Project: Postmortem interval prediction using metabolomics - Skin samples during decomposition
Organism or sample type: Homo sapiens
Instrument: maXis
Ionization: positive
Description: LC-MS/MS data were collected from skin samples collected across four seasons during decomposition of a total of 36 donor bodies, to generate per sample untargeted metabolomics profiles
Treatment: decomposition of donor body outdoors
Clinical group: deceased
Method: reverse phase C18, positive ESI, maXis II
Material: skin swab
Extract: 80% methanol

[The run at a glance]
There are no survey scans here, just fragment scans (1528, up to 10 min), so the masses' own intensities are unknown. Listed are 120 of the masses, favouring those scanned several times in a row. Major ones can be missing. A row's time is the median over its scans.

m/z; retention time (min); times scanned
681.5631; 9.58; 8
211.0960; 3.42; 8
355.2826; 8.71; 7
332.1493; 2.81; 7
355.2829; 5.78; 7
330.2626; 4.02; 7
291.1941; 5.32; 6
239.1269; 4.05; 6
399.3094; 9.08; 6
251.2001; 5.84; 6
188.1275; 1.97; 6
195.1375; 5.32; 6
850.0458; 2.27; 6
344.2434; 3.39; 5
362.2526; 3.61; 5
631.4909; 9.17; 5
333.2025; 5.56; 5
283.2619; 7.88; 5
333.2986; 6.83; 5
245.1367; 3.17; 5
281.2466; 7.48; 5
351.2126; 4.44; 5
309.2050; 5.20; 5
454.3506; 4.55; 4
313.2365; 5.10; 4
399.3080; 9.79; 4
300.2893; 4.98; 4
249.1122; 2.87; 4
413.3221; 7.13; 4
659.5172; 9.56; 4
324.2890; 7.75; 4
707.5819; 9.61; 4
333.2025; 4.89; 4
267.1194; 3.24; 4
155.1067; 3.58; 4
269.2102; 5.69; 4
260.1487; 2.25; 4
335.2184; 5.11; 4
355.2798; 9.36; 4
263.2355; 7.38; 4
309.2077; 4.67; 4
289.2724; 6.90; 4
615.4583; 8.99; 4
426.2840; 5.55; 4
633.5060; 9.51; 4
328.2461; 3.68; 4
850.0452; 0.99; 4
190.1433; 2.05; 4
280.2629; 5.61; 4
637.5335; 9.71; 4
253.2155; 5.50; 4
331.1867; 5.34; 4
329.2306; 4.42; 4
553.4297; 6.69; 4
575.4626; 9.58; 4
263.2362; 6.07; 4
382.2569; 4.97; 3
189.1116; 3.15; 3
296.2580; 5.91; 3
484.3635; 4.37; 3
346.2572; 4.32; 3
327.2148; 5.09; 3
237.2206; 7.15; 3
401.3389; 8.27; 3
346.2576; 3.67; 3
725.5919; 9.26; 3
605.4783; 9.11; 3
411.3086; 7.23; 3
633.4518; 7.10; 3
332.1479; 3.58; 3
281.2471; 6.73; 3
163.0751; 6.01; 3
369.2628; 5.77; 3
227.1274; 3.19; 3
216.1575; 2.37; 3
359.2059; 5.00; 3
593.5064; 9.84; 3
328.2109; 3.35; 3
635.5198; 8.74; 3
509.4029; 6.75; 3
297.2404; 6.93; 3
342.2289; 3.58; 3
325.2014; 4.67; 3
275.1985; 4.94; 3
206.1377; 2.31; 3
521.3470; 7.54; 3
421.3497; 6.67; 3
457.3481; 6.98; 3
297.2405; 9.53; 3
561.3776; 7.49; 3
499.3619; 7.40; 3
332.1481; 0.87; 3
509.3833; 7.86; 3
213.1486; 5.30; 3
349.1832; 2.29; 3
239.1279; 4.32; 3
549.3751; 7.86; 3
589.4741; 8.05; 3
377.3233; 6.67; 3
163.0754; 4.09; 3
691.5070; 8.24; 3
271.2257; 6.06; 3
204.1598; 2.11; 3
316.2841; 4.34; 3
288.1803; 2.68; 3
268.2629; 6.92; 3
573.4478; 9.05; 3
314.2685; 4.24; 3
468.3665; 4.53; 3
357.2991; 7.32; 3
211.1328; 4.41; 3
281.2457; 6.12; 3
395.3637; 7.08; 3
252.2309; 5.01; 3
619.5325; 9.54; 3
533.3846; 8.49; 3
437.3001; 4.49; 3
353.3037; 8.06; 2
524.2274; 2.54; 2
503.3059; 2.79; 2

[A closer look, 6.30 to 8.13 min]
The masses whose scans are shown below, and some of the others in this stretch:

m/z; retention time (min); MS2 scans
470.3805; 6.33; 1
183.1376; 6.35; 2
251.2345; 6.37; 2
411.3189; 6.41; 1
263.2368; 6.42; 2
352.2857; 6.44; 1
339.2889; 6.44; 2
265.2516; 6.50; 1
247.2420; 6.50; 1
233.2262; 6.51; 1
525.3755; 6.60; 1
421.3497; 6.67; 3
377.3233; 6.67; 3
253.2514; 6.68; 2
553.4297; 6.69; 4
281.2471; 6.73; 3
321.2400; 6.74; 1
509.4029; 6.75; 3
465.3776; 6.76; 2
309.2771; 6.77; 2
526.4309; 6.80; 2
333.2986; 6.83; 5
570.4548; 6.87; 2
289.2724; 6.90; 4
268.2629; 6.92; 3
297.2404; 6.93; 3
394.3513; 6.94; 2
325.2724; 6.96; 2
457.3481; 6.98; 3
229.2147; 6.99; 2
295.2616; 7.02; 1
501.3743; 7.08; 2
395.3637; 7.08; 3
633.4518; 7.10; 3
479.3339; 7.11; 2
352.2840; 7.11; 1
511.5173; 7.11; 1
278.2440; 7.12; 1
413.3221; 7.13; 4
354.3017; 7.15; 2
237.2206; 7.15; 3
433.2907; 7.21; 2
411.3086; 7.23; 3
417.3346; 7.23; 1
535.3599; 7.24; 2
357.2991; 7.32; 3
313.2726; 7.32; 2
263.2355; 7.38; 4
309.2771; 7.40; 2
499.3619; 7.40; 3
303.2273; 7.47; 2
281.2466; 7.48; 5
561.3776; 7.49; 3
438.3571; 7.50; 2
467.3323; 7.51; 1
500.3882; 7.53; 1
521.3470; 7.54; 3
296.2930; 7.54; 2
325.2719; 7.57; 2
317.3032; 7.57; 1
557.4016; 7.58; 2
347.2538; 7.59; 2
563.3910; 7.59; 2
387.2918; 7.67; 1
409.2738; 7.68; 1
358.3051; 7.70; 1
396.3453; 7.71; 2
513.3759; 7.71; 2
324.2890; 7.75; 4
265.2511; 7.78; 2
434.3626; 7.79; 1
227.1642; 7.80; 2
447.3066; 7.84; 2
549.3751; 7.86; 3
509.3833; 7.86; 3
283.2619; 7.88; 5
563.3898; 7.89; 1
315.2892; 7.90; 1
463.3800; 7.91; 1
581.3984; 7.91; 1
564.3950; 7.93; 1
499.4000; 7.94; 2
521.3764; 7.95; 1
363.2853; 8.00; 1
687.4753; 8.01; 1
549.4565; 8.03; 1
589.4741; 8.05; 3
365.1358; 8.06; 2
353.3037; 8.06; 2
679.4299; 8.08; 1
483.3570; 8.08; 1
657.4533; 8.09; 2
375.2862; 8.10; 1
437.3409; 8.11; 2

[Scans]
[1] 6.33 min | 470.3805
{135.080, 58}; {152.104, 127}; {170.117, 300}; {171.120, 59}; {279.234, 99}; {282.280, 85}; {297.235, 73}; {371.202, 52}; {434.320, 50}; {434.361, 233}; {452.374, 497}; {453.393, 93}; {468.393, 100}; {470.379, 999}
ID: Mass differences fit H2O to 452.374, 2 H2O to 434.361. Tentative formulas, best first: C27H52NO5+, score 0.91. Top candidate: [M+H]+ of C27H51NO5. If C27H52NO5+: assigned ions: 452.374 C27H50NO4+, 434.361 C27H48NO3+, 282.280 C18H36NO+, 279.234 C18H31O2+, 170.117 C9H16NO2+, 135.080 C9H11O+.

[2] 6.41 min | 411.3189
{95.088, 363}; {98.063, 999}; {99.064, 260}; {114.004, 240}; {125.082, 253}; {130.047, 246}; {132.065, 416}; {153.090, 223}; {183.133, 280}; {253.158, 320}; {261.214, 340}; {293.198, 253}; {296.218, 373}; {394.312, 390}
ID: By mass alone: 132.065 C5H10NO3+.

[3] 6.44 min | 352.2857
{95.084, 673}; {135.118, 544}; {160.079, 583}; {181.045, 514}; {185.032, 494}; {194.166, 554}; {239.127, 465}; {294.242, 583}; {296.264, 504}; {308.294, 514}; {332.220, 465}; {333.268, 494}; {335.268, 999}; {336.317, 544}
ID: Mass differences fit CO2 to 308.294. By mass alone: 135.118 C10H15+.

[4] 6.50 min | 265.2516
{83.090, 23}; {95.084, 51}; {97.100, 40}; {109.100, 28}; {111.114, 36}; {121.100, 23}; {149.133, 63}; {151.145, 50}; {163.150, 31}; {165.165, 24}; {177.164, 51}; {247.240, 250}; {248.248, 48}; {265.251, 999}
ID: Ion formula C18H33O+; adduct and structure open. (p = 1.00).
Fragment ions:
95.084: C7H11+ loss of C11H22O
97.100: C7H13+ loss of C11H20O
109.100: C8H13+ loss of C10H20O
121.100: C9H13+ loss of C9H20O
149.133: C11H17+ loss of C7H16O
165.165: C12H21+ loss of C6H12O
177.164: C13H21+ loss of C5H12O
247.240: C18H31+ loss of H2O
265.251: C18H33O+ (precursor)

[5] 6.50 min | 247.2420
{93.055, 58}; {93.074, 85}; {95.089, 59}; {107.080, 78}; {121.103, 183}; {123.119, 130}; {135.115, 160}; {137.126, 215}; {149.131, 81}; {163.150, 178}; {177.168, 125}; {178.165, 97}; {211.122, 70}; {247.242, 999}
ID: Tentative composition C18H31+.

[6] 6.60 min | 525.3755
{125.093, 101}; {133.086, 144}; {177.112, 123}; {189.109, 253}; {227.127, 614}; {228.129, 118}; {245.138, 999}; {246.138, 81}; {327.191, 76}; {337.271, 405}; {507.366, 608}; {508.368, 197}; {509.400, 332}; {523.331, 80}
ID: Tentative composition C30H53O7+.
Fragment ions:
227.127: C12H19O4+
245.138: C12H21O5+
337.271: C21H37O3+ loss of C9H16O4
507.366: C30H51O6+ loss of H2O

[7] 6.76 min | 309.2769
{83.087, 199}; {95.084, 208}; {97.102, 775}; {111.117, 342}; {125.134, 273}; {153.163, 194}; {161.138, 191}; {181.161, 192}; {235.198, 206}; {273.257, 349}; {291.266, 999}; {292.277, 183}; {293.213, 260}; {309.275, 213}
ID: Ion formula C20H37O2+; adduct and structure open. (p = 0.98).
Fragment ions:
83.087: C6H11+
95.084: C7H11+
97.102: C7H13+
111.117: C8H15+ loss of C12H22O2
125.134: C9H17+ loss of C11H20O2
153.163: C11H21+ loss of C9H16O2
181.161: C12H21O+ loss of C8H16O
273.257: C20H33+ loss of 2 H2O
291.266: C20H35O+ loss of H2O

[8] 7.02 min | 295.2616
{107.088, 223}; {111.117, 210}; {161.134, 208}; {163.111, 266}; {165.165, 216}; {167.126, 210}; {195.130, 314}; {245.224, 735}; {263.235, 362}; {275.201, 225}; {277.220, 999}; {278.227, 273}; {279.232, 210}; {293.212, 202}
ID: Tentative composition C19H35O2+. The call may need more than this one scan. Some main peaks are unassigned, so the spectrum may be mixed.

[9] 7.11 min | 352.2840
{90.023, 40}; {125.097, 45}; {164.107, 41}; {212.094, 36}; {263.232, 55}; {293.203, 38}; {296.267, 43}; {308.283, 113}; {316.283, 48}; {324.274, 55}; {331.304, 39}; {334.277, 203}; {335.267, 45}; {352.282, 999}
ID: Tentative composition C21H38NO3+.

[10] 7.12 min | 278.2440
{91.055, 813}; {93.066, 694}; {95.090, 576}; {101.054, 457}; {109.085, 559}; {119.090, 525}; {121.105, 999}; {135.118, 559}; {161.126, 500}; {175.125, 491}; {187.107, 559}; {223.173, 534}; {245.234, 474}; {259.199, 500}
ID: No annotation.

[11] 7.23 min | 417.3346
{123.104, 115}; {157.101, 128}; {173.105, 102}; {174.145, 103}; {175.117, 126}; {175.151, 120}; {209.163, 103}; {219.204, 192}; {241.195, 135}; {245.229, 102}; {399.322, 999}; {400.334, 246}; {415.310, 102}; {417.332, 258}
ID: Tentative composition C27H45O3+. (p = 0.84).
Fragment ions:
157.101: C12H13+
241.195: C18H25+ loss of C9H20O3
245.229: C18H29+ loss of C9H16O3
399.322: C27H43O2+ loss of H2O
417.332: C27H45O3+ (precursor)
Structure candidates for C27H44O3 [M+H]+, most likely first:
7-keto-25-hydroxycholesterol, CC(CCCC(C)(C)O)C1CCC2C3C(=O)C=C4CC(O)CCC4(C)C3CCC12C 0.06
3beta,26-dihydroxycholest-5-en-7-one, CC(CO)CCCC(C)C1CCC2C3C(=O)C=C4CC(O)CCC4(C)C3CCC12C 0.04
other 0.90

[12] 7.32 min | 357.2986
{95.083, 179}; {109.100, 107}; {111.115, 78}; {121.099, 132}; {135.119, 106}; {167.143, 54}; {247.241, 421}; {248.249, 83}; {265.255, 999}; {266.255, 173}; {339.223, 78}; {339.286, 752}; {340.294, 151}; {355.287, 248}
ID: [M+H]+ of C21H40O4. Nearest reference: MG 18:1; the fit is partial.
Fragment ions:
109.100: C8H13+
167.143: C11H19O+ loss of C10H22O3
247.241: C18H31+
265.255: C18H33O+ loss of C3H8O3
339.286: C21H39O3+ loss of H2O

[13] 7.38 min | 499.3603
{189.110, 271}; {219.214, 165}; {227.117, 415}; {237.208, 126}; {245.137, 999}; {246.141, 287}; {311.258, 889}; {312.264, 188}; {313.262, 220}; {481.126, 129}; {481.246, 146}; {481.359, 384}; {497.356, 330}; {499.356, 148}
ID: No confident match or formula.

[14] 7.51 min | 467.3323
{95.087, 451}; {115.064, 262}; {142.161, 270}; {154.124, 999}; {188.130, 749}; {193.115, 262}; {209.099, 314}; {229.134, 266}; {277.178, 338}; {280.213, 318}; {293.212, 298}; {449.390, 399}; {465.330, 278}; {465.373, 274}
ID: By mass alone: 95.087 C7H11+.

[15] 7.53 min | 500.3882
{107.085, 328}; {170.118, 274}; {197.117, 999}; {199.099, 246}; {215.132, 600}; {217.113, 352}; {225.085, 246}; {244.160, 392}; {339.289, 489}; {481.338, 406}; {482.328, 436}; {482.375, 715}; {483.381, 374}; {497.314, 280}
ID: Tentative formulas, best first: C28H55NO4P+, score 0.88. Top candidate: [M+H]+ of C28H54NO4P. If C28H55NO4P+: fragments: 482.375 C28H53NO3P+, 107.085 C8H11+.

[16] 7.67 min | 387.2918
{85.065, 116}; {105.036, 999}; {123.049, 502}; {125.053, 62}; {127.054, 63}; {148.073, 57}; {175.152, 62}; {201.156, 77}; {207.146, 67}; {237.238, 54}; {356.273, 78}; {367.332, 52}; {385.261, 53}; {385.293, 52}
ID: Tentative formulas, best first: C22H43O3S+, score 0.49.

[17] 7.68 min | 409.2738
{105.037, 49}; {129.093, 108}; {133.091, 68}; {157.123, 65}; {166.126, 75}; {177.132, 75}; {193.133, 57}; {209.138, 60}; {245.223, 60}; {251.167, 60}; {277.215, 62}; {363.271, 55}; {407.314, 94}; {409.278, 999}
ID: Mass differences fit CH2O2 to 363.271. By mass alone: 129.093 C7H13O2+.

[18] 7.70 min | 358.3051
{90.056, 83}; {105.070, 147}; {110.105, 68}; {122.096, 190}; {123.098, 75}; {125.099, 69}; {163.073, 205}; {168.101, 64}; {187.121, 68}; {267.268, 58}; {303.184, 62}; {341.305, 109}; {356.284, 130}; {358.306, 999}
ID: Tentative composition C24H40NO+. A better scan would help confirm this.

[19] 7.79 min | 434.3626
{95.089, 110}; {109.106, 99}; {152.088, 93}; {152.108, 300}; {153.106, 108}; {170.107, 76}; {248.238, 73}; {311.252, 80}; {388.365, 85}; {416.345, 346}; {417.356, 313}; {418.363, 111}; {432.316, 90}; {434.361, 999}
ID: Tentative composition C27H48NO3+.

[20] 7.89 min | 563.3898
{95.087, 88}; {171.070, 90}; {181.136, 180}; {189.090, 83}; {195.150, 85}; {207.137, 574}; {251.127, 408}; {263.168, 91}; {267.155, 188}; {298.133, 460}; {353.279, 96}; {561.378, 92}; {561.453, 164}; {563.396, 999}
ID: By mass alone: 95.087 C7H11+.

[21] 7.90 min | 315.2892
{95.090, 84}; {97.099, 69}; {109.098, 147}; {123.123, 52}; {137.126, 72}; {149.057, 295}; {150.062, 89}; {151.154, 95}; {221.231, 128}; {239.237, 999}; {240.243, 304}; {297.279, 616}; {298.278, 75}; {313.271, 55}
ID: C19H39O3+; most likely C19H38O3 as [M+H]+. No structure assigned. A better scan would help confirm this. (p = 0.78).
Fragment ions:
239.237: C16H31O+ loss of C3H8O2
297.279: C19H37O2+ loss of H2O
Structure candidates for C19H38O3 [M+H]+, most likely first:
2-hydroxypropyl hexadecanoate, CCCCCCCCCCCCCCCC(=O)OCC(C)O 0.16
other 0.84

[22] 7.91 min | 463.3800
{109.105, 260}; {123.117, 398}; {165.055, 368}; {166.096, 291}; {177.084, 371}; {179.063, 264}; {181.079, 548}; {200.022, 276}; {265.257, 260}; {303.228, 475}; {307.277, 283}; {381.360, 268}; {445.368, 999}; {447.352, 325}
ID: Tentative composition C29H51O4+. A better scan would help confirm this. Some main peaks are unassigned, so the spectrum may be mixed.

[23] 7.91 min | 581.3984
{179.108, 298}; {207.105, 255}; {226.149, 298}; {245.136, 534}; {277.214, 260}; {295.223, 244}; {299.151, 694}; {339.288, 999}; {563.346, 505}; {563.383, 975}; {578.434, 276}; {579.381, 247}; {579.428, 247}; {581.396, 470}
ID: No annotation.

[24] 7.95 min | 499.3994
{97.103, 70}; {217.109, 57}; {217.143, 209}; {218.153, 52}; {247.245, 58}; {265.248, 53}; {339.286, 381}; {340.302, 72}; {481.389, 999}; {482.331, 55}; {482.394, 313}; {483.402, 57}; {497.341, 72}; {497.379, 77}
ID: Tentative composition C29H55O6+. (p = 0.58).
Fragment ions:
97.103: C7H13+
217.109: C10H17O5+
217.143: C11H21O4+
247.245: C18H31+
339.286: C21H39O3+ loss of C8H16O3
481.389: C29H53O5+ loss of H2O

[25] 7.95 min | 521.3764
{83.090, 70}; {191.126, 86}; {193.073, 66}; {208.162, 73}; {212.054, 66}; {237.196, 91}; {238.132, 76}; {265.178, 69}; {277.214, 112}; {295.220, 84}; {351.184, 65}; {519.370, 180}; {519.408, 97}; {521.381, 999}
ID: Tentative composition C29H54NaO6+. Another ion of the same compound would help confirm this.

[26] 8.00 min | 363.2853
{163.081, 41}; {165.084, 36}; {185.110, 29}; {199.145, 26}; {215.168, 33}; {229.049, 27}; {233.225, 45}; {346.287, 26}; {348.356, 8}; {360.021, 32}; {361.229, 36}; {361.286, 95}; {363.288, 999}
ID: Ion formula C21H40NaO3+; adduct and structure open. Another ion of the same compound would help confirm this.

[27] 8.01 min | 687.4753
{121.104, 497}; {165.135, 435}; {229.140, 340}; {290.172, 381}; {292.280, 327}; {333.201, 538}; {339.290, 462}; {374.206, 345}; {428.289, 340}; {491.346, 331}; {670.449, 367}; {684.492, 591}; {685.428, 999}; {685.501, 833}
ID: Mass differences fit NH3 to 670.449.

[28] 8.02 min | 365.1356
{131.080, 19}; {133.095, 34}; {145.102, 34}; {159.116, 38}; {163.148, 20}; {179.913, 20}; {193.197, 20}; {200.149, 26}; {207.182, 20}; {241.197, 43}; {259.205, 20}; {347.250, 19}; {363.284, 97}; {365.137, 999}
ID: Tentative composition C20H22NaO5+. Another ion of the same compound would help confirm this.

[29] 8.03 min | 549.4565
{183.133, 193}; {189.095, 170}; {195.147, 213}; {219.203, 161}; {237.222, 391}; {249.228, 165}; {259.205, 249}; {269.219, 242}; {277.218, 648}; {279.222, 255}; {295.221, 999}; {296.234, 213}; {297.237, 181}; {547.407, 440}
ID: Not annotated.

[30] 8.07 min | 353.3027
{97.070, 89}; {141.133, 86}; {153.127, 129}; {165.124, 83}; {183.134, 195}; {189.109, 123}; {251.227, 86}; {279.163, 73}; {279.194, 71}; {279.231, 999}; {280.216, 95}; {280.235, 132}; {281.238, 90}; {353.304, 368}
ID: Tentative composition C22H41O3+. A better scan would help confirm this. (p = 0.77).
Fragment ions:
153.127: C10H17O+
279.231: C18H31O2+ loss of C4H10O
353.304: C22H41O3+ (precursor)
Structure candidates for C22H40O3 [M+H]+, most likely first:
tert-butyl 9-oxooctadec-10-enoate, CCCCCCCC=CC(=O)CCCCCCCC(=O)OC(C)(C)C 0.10
other 0.90

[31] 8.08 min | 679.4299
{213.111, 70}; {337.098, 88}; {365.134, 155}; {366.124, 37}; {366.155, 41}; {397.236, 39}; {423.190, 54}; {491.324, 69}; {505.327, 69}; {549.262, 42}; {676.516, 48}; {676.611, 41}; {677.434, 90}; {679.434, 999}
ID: Tentative composition C36H64NaO10+. Another ion of the same compound would help confirm this.

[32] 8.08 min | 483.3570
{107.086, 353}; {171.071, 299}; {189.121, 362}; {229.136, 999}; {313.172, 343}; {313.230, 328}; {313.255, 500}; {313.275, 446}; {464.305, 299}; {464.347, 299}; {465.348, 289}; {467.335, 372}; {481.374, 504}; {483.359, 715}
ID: Mass differences fit H2O to 465.348. By mass alone: 107.086 C8H11+.

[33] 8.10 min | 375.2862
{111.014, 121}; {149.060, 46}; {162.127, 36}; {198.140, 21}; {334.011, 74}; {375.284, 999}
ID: Ion formula C22H40NaO3+; adduct and structure open. Another ion of the same compound would help confirm this.

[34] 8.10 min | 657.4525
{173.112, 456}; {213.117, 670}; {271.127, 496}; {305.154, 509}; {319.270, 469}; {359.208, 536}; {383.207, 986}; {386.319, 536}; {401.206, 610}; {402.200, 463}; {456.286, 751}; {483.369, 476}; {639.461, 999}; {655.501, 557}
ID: Ion formula C36H65O10+; adduct and structure open. A better scan would help confirm this.

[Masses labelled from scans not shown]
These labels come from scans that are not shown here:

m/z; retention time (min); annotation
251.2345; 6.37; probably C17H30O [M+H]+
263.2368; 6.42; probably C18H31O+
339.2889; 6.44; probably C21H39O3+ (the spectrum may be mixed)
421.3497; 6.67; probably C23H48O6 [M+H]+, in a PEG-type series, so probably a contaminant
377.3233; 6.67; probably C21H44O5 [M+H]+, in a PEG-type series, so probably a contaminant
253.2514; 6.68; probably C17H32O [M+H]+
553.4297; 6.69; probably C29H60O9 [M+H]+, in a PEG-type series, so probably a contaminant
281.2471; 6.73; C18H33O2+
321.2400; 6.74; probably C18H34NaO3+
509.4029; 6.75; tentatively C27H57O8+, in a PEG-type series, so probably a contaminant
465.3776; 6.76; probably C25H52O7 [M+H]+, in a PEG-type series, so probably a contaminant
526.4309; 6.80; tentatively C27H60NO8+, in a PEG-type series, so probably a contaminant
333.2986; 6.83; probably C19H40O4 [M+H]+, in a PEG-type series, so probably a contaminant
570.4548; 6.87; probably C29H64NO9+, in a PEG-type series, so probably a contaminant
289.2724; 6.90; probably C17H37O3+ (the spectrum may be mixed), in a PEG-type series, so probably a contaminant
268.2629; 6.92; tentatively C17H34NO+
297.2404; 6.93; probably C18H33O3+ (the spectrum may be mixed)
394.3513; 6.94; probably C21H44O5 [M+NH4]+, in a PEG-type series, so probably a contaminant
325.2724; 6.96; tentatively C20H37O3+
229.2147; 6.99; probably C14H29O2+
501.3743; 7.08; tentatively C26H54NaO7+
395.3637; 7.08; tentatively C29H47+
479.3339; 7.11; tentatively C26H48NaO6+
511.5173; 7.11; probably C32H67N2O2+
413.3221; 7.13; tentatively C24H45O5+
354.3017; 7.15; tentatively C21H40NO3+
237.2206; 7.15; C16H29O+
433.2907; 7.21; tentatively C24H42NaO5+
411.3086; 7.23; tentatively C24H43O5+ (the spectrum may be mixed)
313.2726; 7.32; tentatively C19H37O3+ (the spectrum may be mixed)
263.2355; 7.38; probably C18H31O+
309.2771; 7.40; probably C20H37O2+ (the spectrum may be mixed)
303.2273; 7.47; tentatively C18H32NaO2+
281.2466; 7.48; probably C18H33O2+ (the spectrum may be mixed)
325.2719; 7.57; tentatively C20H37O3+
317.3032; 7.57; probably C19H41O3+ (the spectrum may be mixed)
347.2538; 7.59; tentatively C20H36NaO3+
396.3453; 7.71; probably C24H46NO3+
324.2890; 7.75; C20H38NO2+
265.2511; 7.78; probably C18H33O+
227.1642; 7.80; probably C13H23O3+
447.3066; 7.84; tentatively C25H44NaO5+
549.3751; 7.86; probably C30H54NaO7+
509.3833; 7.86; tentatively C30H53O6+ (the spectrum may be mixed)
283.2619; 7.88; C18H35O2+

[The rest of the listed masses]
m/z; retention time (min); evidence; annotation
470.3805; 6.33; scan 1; unassigned
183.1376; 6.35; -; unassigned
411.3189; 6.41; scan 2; unassigned
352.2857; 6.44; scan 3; unassigned
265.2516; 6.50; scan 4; C18H33O+
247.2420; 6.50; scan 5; tentatively C18H31+
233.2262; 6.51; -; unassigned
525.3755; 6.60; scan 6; tentatively C30H53O7+
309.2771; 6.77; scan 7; C20H37O2+
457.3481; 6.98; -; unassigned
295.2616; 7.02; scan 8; tentatively C19H35O2+ (the spectrum may be mixed)
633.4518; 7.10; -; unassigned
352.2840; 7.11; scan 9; tentatively C21H38NO3+
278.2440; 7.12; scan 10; unassigned
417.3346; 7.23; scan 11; tentatively C27H45O3+
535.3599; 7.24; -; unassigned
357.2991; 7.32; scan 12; tentatively MG 18:1 or an isomer, C21H40O4 [M+H]+
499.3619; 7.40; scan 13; unassigned
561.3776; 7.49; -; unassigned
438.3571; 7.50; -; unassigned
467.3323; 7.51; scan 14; unassigned
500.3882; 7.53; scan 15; unassigned
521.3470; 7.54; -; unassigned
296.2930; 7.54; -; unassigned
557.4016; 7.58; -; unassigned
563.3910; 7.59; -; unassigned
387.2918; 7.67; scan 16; unassigned
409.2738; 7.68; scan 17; unassigned
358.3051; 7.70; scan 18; tentatively C24H40NO+
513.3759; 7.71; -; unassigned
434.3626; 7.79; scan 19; tentatively C27H48NO3+
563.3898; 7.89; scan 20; unassigned
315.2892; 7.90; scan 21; probably C19H38O3 [M+H]+
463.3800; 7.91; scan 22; tentatively C29H51O4+ (the spectrum may be mixed)
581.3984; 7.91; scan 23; unassigned
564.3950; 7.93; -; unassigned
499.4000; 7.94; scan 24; tentatively C29H55O6+
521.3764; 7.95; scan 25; tentatively C29H54NaO6+
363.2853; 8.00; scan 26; probably C21H40NaO3+
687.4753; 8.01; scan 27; unassigned
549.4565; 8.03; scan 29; unassigned
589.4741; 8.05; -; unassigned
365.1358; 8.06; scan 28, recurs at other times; tentatively C20H22NaO5+ (perhaps background, or a peak's tail)
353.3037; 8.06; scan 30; tentatively C22H41O3+
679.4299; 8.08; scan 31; tentatively C36H64NaO10+
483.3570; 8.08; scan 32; unassigned
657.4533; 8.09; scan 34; probably C36H65O10+
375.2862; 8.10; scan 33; probably C22H40NaO3+
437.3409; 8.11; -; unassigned